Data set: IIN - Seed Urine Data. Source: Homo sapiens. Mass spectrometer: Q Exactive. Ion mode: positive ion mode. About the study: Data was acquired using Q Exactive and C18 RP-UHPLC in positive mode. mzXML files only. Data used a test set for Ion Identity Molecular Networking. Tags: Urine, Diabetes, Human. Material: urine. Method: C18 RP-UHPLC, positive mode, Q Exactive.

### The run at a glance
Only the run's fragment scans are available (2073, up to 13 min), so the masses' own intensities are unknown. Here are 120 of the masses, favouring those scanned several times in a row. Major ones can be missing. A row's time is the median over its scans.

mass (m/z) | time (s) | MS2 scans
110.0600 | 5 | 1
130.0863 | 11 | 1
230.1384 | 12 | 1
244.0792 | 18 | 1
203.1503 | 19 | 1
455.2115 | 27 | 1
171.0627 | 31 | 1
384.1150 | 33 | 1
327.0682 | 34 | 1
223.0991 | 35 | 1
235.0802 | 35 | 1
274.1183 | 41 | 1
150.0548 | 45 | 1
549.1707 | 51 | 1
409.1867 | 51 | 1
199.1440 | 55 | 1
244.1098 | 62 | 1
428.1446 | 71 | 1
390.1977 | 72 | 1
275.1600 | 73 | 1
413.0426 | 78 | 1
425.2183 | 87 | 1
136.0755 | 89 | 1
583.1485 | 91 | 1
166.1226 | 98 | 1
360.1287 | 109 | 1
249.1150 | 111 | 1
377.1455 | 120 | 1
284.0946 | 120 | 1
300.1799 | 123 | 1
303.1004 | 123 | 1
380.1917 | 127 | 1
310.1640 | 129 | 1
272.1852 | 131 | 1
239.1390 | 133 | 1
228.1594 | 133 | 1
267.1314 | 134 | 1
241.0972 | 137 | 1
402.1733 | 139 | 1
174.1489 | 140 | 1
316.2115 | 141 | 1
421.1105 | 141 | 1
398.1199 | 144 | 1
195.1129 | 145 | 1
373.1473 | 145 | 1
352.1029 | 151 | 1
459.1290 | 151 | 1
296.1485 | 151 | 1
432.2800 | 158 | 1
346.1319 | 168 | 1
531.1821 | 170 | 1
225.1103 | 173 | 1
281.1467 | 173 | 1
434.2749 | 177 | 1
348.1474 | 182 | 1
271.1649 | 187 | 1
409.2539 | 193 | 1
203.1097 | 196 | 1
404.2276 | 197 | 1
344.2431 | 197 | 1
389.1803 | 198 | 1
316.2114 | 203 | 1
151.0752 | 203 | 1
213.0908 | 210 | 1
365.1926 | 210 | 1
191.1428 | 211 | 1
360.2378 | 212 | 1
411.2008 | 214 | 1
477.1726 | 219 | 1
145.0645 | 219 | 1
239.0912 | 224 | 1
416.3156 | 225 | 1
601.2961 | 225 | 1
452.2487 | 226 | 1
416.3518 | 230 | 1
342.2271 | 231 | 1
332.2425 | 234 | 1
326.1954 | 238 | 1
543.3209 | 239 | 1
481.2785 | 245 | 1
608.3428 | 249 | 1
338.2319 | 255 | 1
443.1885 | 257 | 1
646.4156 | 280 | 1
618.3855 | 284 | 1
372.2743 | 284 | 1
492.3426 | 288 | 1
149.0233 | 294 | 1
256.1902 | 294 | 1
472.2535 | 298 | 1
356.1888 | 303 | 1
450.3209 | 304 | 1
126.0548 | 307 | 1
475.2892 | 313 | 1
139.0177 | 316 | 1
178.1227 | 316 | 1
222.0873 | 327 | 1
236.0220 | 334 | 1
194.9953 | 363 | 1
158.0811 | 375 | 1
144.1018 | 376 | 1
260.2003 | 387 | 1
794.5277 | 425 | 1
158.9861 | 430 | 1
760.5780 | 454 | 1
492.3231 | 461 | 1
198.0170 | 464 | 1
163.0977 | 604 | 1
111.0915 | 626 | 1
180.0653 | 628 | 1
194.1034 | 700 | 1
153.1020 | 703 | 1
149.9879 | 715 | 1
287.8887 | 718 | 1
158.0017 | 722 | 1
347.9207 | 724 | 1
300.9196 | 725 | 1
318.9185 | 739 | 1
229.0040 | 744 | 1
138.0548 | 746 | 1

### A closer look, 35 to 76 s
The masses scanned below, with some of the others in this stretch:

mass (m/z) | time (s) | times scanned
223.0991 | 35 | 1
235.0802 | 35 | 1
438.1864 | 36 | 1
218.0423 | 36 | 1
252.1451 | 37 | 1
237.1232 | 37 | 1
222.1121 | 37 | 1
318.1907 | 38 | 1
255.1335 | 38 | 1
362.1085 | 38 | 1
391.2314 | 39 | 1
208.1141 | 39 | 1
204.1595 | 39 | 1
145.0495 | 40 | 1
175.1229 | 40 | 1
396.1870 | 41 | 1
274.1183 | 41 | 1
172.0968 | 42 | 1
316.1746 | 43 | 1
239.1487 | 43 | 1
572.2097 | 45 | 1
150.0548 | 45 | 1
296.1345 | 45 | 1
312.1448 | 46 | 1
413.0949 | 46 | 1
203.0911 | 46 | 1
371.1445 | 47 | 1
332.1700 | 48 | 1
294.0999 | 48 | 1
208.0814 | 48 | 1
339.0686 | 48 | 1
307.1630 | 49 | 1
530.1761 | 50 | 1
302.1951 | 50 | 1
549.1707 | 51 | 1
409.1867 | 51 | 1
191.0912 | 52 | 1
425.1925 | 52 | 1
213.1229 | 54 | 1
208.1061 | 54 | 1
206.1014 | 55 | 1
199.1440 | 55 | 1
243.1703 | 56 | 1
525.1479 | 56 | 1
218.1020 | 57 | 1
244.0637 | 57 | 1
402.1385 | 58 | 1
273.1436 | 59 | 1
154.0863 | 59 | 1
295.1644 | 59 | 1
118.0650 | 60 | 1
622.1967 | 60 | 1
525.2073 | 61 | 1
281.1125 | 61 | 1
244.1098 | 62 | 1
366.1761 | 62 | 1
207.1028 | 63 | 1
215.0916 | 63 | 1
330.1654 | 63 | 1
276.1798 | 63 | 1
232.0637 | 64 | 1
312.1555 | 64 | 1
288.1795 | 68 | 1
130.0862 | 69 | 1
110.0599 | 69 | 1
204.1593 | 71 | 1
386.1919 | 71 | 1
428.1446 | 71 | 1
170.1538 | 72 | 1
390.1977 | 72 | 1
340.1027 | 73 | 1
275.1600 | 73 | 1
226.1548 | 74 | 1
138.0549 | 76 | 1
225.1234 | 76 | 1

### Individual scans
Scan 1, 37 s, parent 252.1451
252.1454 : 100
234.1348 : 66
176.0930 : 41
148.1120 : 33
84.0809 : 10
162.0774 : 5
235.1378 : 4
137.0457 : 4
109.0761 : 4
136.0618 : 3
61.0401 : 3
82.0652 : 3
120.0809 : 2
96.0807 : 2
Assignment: Tentative composition C11H18N5O2+. Confidence 0.50.
Peak formulas, by exact mass: 84.0809 C5H10N+; 109.0761 C6H9N2+; 136.0618 C5H6N5+; 137.0457 C5H5N4O+; 162.0774 C7H8N5+; 176.0930 C8H10N5+; 234.1348 C11H16N5O+; 252.1454 C11H18N5O2+ (precursor)

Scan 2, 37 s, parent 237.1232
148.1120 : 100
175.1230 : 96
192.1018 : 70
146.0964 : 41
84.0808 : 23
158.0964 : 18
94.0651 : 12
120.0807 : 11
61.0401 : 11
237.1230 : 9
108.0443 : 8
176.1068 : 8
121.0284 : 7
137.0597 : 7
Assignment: The ion is C12H17N2O3+. Confidence 1.00.
Ranked candidates for C12H18N2O4 [M+H-H2O]+: pyrraline, NC(CCCCn1c(C=O)ccc1CO)C(=O)O, p=25%; something else, p=75%
Peak formulas, by exact mass: 84.0808 C5H10N+; 94.0651 C6H8N+; 108.0443 C6H6NO+; 120.0807 C8H10N+; 121.0284 C7H5O2+; 137.0597 C8H9O2+; 146.0964 C10H12N+; 148.1120 C10H14N+; 158.0964 C11H12N+; 175.1230 C11H15N2+; 176.1068 C11H14NO+; 192.1018 C11H14NO2+; 237.1230 C12H17N2O3+ (precursor)

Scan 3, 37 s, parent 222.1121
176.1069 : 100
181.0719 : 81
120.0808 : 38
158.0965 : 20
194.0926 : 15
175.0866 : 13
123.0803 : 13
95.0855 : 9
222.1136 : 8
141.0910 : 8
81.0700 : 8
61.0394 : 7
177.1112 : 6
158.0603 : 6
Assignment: Ion C12H16NO3+, likely [M+H]+ of C12H15NO3; structure open. Confidence 0.95.
Peak formulas, by exact mass: 81.0700 C6H9+; 95.0855 C7H11+; 120.0808 C8H10N+; 123.0803 C8H11O+; 141.0910 C8H13O2+; 158.0603 C10H8NO+; 158.0965 C11H12N+; 176.1069 C11H14NO+; 222.1136 C12H16NO3+ (precursor)

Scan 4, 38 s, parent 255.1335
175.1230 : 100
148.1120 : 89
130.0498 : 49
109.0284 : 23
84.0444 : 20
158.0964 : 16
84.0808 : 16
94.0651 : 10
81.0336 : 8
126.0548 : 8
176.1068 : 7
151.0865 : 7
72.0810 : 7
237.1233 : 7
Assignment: Ion C12H19N2O4+, likely [M+H]+ of C12H18N2O4; structure open. Confidence 0.96. Class: Carboxylic acids and derivatives.
Ranked candidates for C12H18N2O4 [M+H]+: pyrraline, NC(CCCCn1c(C=O)ccc1CO)C(=O)O, p=21%; CCC=CC=CC(=O)NC(CCC(N)=O)C(=O)O (in silico), p=3%; something else, p=76%
Peak formulas, by exact mass: 72.0810 C4H10N+; 81.0336 C5H5O+; 84.0444 C4H6NO+; 84.0808 C5H10N+; 94.0651 C6H8N+; 109.0284 C6H5O2+; 126.0548 C6H8NO2+; 130.0498 C5H8NO3+; 148.1120 C10H14N+; 151.0865 C8H11N2O+; 158.0964 C11H12N+; 175.1230 C11H15N2+; 176.1068 C11H14NO+; 237.1233 C12H17N2O3+

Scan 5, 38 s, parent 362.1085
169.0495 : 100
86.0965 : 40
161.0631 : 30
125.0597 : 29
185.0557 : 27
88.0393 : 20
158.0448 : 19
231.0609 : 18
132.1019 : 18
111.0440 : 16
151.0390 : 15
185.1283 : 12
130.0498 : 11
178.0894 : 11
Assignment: The ion is C14H20NO10+. Confidence 0.99.
Peak formulas, by exact mass: 111.0440 C6H7O2+; 125.0597 C7H9O2+; 151.0390 C8H7O3+; 158.0448 C6H8NO4+; 169.0495 C8H9O4+

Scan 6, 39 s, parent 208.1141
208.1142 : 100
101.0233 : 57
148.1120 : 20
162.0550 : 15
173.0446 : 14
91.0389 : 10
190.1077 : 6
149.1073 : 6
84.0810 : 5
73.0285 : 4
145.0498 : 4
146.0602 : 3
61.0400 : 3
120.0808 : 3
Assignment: Low-mass fragments fit 148.1120 C10H14N+, 120.0808 C8H10N+, 84.0810 C5H10N+.

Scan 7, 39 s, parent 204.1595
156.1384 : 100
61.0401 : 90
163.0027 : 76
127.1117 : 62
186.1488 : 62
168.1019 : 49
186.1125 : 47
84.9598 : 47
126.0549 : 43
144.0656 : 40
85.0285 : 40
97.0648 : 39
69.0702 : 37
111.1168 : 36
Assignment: The ion is C10H22NO3+. Confidence 0.96.
Peak formulas, by exact mass: 69.0702 C5H9+; 85.0285 C4H5O2+; 97.0648 C6H9O+; 111.1168 C8H15+; 127.1117 C8H15O+; 156.1384 C9H18NO+; 186.1488 C10H20NO2+

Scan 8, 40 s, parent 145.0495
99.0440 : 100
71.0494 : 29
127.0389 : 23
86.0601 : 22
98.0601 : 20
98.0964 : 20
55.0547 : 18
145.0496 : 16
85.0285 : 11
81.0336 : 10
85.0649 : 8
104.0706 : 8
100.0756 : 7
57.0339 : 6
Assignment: The ion is C6H9O4+. Confidence 1.00.
Peak formulas, by exact mass: 55.0547 C4H7+; 57.0339 C3H5O+; 71.0494 C4H7O+; 81.0336 C5H5O+; 85.0285 C4H5O2+; 99.0440 C5H7O2+; 127.0389 C6H7O3+; 145.0496 C6H9O4+ (precursor)

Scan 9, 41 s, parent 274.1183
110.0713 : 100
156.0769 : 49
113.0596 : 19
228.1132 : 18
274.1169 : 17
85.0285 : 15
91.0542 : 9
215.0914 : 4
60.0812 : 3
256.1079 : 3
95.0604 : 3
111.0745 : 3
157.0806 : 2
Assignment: [M+H]+ of C14H15N3O3; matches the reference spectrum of O=C(Cc1ccccc1)NC(Cc1cnc[nH]1)C(=O)O.
Peak formulas, by exact mass: 91.0542 C7H7+ benzyl/tropylium; 95.0604 C5H7N2+; 110.0713 C5H8N3+ histidine immonium; 156.0769 C6H10N3O2+ (*NC(Cc1cnc[nH]1)C(=O)O); 228.1132 C13H14N3O+; 256.1079 C14H14N3O2+; 274.1169 C14H16N3O3+ (precursor)

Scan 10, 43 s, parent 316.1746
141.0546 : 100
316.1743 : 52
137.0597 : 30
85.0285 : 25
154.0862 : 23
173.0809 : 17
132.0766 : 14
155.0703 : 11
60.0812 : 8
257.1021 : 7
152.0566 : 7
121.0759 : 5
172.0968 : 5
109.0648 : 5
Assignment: Tentatively the lipid CAR 8:2;O2 (C15H25NO6, [M+H]+). Confidence 0.54.
Peak formulas, by exact mass: 60.0812 C3H10N+; 85.0285 C4H5O2+; 109.0648 C7H9O+; 137.0597 C8H9O2+; 141.0546 C7H9O3+; 154.0862 C8H12NO2+; 155.0703 C8H11O3+; 172.0968 C8H14NO3+; 173.0809 C8H13O4+; 257.1021 C12H17O6+; 316.1743 C15H26NO6+ (precursor)

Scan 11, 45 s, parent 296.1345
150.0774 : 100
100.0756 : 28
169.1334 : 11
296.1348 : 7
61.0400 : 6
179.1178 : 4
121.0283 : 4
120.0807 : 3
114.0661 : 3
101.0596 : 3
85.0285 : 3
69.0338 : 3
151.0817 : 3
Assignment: Ion C12H18N5O4+, likely [M+H]+ of C12H17N5O4; structure open. Confidence 0.87. Class: Purine nucleosides.
Ranked candidates: N(6),2'-O-dimethyladenosine, CNc1ncnc2c1ncn2C1OC(CO)C(O)C1OC as [M+H]+, p=13%; CNc1ncnc2c1ncn2C1OC(CO)C(OC)C1O as [M+H]+, p=7%; COC1C(O)C(CO)OC1[n+]1cn(C)c2c(N)ncnc21 as [M]+, p=3%; something else, p=77%
Peak formulas, by exact mass: 100.0756 C5H10NO+; 121.0283 C7H5O2+; 150.0774 C6H8N5+; 169.1334 C9H17N2O+; 179.1178 C10H15N2O+; 296.1348 C12H18N5O4+ (precursor)

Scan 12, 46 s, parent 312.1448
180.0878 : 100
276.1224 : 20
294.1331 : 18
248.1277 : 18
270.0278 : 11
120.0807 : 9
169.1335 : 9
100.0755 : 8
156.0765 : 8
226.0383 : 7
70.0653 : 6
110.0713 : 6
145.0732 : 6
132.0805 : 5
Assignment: Ion C15H22NO6+, likely [M+H]+ of C15H21NO6; structure open.

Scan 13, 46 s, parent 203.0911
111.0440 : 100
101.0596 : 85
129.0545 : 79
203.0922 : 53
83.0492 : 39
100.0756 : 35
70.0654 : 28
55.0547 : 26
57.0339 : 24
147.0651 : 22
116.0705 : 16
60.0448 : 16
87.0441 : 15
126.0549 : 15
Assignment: Losses from the precursor: C6H10O4 to 57.0339. Low-mass fragments fit 129.0545 C6H9O3+, 126.0549 C6H8NO2+, 111.0440 C6H7O2+, 101.0596 C5H9O2+, 100.0756 C5H10NO+, 87.0441 C4H7O2+, 83.0492 C5H7O+, 70.0654 C4H8N+, 60.0448 C2H6NO+, 57.0339 C3H5O+, 55.0547 C4H7+.

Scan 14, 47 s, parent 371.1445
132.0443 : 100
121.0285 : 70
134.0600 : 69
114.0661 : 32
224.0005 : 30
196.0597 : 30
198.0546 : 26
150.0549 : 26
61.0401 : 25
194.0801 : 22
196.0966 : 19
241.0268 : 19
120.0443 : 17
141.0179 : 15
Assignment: Ion C16H23N2O8+, likely [M+H]+ of C16H22N2O8; structure open. Confidence 0.75.
Peak formulas, by exact mass: 120.0443 C7H6NO+; 121.0285 C7H5O2+; 132.0443 C8H6NO+; 134.0600 C8H8NO+; 141.0179 C6H5O4+; 150.0549 C8H8NO2+; 196.0597 C9H10NO4+; 196.0966 C10H14NO3+; 198.0546 C12H8NO2+

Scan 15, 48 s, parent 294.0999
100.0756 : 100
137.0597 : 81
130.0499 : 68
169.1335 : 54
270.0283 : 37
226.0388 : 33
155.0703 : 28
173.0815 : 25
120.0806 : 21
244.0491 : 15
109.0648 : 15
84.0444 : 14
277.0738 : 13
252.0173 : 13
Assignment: Ion C11H20NO6S+, likely [M+H]+ of C11H19NO6S; structure open. Confidence 0.87. Class: Carboxylic acids and derivatives. A better scan would help confirm this.
Peak formulas, by exact mass: 84.0444 C4H6NO+; 100.0756 C5H10NO+; 109.0648 C7H9O+; 120.0806 C8H10N+; 130.0499 C5H8NO3+; 137.0597 C8H9O2+; 155.0703 C8H11O3+; 173.0815 C8H13O4+; 226.0388 C6H12NO6S+; 277.0738 C11H17O6S+

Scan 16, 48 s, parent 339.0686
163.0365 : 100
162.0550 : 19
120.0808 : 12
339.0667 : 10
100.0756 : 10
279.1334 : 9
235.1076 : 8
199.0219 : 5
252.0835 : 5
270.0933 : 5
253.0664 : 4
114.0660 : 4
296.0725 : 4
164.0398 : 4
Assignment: Losses from the precursor: C6H8O6 to 163.0365. Low-mass fragments fit 120.0808 C8H10N+, 100.0756 C5H10NO+.

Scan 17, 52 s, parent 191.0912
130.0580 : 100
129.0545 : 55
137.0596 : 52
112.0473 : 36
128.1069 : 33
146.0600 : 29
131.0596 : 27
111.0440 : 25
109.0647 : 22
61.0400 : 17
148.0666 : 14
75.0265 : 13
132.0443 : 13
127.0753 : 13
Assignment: Ion C8H15O5+, likely [M+H]+ of C8H14O5; structure open. Some main peaks are unassigned, so the spectrum may be mixed.

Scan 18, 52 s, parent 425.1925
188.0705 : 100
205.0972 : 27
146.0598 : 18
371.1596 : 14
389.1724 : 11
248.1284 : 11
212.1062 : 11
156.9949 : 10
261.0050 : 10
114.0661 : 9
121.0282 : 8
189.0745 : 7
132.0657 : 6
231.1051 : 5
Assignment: Tentative composition C21H25N6O4+. Confidence 0.57.
Peak formulas, by exact mass: 114.0661 C4H8N3O+; 121.0282 C7H5O2+; 132.0657 C5H10NO3+; 146.0598 C9H8NO+; 188.0705 C11H10NO2+; 205.0972 C11H13N2O2+; 212.1062 C14H14NO+; 248.1284 C14H18NO3+; 371.1596 C18H21N5O4+•; 389.1724 C21H21N6O2+

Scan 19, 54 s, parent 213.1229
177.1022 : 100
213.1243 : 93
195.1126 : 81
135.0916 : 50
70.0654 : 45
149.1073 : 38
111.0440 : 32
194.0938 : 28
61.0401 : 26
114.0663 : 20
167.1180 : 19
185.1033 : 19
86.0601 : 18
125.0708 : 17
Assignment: Ion C10H17N2O3+, likely [M+H]+ of C10H16N2O3; structure open. A better scan would help confirm this. Confidence 0.77.
Peak formulas, by exact mass: 70.0654 C4H8N+; 86.0601 C4H8NO+; 111.0440 C6H7O2+; 125.0708 C6H9N2O+; 135.0916 C8H11N2+; 149.1073 C9H13N2+; 167.1180 C9H15N2O+; 177.1022 C10H13N2O+; 195.1126 C10H15N2O2+; 213.1243 C10H17N2O3+ (precursor)

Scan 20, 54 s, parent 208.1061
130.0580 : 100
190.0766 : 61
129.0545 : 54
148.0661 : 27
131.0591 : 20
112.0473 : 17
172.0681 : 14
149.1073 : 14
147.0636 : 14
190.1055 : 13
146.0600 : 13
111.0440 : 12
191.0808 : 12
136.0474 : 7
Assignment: Low-mass fragments fit 149.1073 C9H13N2+, 129.0545 C6H9O3+, 111.0440 C6H7O2+.

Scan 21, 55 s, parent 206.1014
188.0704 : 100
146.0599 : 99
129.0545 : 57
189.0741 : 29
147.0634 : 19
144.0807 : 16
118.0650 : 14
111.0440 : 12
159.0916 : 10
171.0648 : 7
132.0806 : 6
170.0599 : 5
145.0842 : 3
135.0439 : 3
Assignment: [M+H]+ of C11H12N2O2, probably Tryptophan, NC(Cc1c[nH]c2ccccc12)C(=O)O. The selected precursor is its M+1 isotope peak. Confidence 0.73.

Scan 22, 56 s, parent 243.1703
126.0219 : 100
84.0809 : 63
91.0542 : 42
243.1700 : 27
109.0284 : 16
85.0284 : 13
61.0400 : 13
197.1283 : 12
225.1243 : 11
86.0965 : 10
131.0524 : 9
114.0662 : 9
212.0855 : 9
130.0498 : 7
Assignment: Ion C12H23N2O3+, likely [M+H]+ of C12H22N2O3; structure open. Confidence 0.92. Class: Carboxylic acids and derivatives.
Peak formulas, by exact mass: 84.0809 C5H10N+; 85.0284 C4H5O2+; 86.0965 C5H12N+; 91.0542 C7H7+; 109.0284 C6H5O2+; 130.0498 C5H8NO3+; 197.1283 C10H17N2O2+; 243.1700 C12H23N2O3+ (precursor)

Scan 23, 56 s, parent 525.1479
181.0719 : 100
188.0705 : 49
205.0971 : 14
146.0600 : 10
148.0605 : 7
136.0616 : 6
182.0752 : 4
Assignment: Low-mass fragments fit 148.0605 C5H10NO4+, 136.0616 C5H6N5+.

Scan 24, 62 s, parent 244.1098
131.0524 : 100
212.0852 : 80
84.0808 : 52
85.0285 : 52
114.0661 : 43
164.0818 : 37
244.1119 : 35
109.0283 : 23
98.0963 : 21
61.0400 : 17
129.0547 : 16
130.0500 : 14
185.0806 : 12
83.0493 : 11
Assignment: Low-mass fragments fit 114.0661 C4H8N3O+, 109.0283 C6H5O2+, 98.0963 C6H12N+, 85.0285 C4H5O2+, 84.0808 C5H10N+, 83.0493 C5H7O+.

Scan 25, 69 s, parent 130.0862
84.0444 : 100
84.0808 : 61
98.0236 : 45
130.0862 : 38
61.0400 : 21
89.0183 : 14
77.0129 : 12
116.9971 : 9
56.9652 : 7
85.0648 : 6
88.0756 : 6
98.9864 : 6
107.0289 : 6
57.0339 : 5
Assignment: Ion C6H12NO2+, likely [M+H]+ of C6H11NO2; structure open. Confidence 0.80.
Peak formulas, by exact mass: 57.0339 C3H5O+; 84.0444 C4H6NO+; 84.0808 C5H10N+; 85.0648 C5H9O+; 88.0756 C4H10NO+; 130.0862 C6H12NO2+ (precursor)

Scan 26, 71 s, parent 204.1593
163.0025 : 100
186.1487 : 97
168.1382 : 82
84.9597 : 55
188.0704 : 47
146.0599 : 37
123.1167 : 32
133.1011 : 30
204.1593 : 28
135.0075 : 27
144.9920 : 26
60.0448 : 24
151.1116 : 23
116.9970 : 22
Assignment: Ion C10H22NO3+, likely [M+H]+ of C10H21NO3; structure open.

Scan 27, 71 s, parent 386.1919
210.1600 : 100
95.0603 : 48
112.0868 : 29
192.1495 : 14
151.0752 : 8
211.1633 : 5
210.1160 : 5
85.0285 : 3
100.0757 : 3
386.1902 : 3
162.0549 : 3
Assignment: Ion C17H28N3O7+, likely [M+H]+ of C17H27N3O7; structure open. Confidence 0.80. Class: Organooxygen compounds.
Ranked candidates for C17H27N3O7 [M+H]+: CCCCCC(=O)NCCc1cncn1C1OC(C(=O)O)C(O)C(O)C1O (in silico), p=21%; something else, p=79%
Peak formulas, by exact mass: 95.0603 C5H7N2+; 112.0868 C5H10N3+; 151.0752 C9H11O2+; 192.1495 C11H18N3+; 210.1600 C11H20N3O+; 386.1902 C17H28N3O7+ (precursor)

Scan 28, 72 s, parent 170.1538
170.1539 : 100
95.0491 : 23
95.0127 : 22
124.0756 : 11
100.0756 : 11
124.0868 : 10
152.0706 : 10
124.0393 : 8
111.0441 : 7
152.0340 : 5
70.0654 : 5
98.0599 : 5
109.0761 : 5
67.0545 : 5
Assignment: Ion C10H20NO+, likely [M+H]+ of C10H19NO; structure open.

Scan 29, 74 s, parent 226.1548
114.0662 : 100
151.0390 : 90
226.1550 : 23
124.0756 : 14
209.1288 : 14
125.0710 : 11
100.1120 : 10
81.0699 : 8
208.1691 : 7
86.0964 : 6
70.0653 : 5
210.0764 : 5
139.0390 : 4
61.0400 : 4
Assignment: Ion C11H20N3O2+, likely [M+H]+ of C11H19N3O2; structure open. Confidence 0.80.
Peak formulas, by exact mass: 70.0653 C4H8N+; 81.0699 C6H9+; 86.0964 C5H12N+; 100.1120 C6H14N+; 114.0662 C4H8N3O+; 124.0756 C7H10NO+; 125.0710 C6H9N2O+; 209.1288 C11H17N2O2+; 226.1550 C11H20N3O2+ (precursor)

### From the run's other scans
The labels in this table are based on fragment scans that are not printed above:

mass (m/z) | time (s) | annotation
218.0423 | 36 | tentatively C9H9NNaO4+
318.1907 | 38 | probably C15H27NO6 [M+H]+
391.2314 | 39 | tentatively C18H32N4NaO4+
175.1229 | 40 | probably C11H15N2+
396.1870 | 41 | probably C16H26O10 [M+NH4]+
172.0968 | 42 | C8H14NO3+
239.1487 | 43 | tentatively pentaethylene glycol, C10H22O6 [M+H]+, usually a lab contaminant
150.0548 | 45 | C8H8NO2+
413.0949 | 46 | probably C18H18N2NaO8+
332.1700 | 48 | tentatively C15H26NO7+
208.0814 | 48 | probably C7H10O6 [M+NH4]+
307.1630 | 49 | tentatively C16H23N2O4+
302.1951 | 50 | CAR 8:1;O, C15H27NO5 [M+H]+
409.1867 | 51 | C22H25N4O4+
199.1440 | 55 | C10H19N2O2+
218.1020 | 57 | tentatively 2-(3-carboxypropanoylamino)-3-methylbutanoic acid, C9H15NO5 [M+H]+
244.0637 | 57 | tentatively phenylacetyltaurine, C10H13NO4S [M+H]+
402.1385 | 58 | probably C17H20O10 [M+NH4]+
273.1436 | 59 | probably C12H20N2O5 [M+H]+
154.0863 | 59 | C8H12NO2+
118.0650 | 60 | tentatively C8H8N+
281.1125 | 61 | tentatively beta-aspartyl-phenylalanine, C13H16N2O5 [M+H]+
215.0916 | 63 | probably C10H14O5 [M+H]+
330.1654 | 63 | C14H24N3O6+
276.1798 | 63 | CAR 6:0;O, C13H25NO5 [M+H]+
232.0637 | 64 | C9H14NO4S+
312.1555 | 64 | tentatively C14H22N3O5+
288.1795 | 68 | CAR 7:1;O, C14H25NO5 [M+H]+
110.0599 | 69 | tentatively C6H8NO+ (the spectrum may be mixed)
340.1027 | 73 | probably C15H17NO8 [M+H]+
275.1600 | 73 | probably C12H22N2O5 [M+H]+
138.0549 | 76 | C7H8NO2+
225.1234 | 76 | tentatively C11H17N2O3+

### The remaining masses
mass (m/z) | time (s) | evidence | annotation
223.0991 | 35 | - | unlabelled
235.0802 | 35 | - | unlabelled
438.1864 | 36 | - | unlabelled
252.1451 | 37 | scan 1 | tentatively C11H18N5O2+
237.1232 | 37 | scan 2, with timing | probably [M+H-H2O]+ of the molecule that gives 255.1335 (C12H18N2O4)
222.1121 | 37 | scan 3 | probably C12H15NO3 [M+H]+
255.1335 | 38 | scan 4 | probably C12H18N2O4 [M+H]+
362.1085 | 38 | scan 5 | C14H20NO10+
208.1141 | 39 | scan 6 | unlabelled
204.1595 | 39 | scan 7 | C10H22NO3+
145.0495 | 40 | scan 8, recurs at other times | C6H9O4+ (perhaps background, or a peak's tail)
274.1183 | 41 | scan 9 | putatively O=C(Cc1ccccc1)NC(Cc1cnc[nH]1)C(=O)O, C14H15N3O3 [M+H]+
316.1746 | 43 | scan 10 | tentatively CAR 8:2;O2, C15H25NO6 [M+H]+
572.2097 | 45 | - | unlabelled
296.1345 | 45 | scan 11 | probably C12H17N5O4 [M+H]+
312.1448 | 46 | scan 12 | probably C15H21NO6 [M+H]+
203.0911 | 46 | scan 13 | unlabelled
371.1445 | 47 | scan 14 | probably C16H22N2O8 [M+H]+
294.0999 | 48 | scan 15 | probably C11H19NO6S [M+H]+
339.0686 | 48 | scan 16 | unlabelled
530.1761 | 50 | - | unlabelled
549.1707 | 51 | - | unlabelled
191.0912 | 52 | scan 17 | probably C8H14O5 [M+H]+ (the spectrum may be mixed)
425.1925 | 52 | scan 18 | tentatively C21H25N6O4+
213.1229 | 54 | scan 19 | probably C10H16N2O3 [M+H]+
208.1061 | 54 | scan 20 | unlabelled
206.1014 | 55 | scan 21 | perhaps an isotope peak of C11H13N2O2+
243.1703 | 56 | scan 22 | probably C12H22N2O3 [M+H]+
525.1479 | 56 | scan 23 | unlabelled
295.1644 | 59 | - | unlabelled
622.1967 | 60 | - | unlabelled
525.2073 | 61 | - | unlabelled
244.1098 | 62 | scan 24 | unlabelled
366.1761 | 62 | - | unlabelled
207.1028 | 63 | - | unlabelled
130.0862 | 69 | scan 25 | probably C6H11NO2 [M+H]+
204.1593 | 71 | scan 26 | probably C10H21NO3 [M+H]+
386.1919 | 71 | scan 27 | probably C17H27N3O7 [M+H]+
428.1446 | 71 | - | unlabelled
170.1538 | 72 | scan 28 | probably C10H19NO [M+H]+
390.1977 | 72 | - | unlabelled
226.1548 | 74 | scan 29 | probably C11H19N3O2 [M+H]+

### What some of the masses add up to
- At 38 s, 2 masses probably come from one molecule, C12H18N2O4: 255.1335 [M+H]+ and 237.1232 [M+H-H2O]+.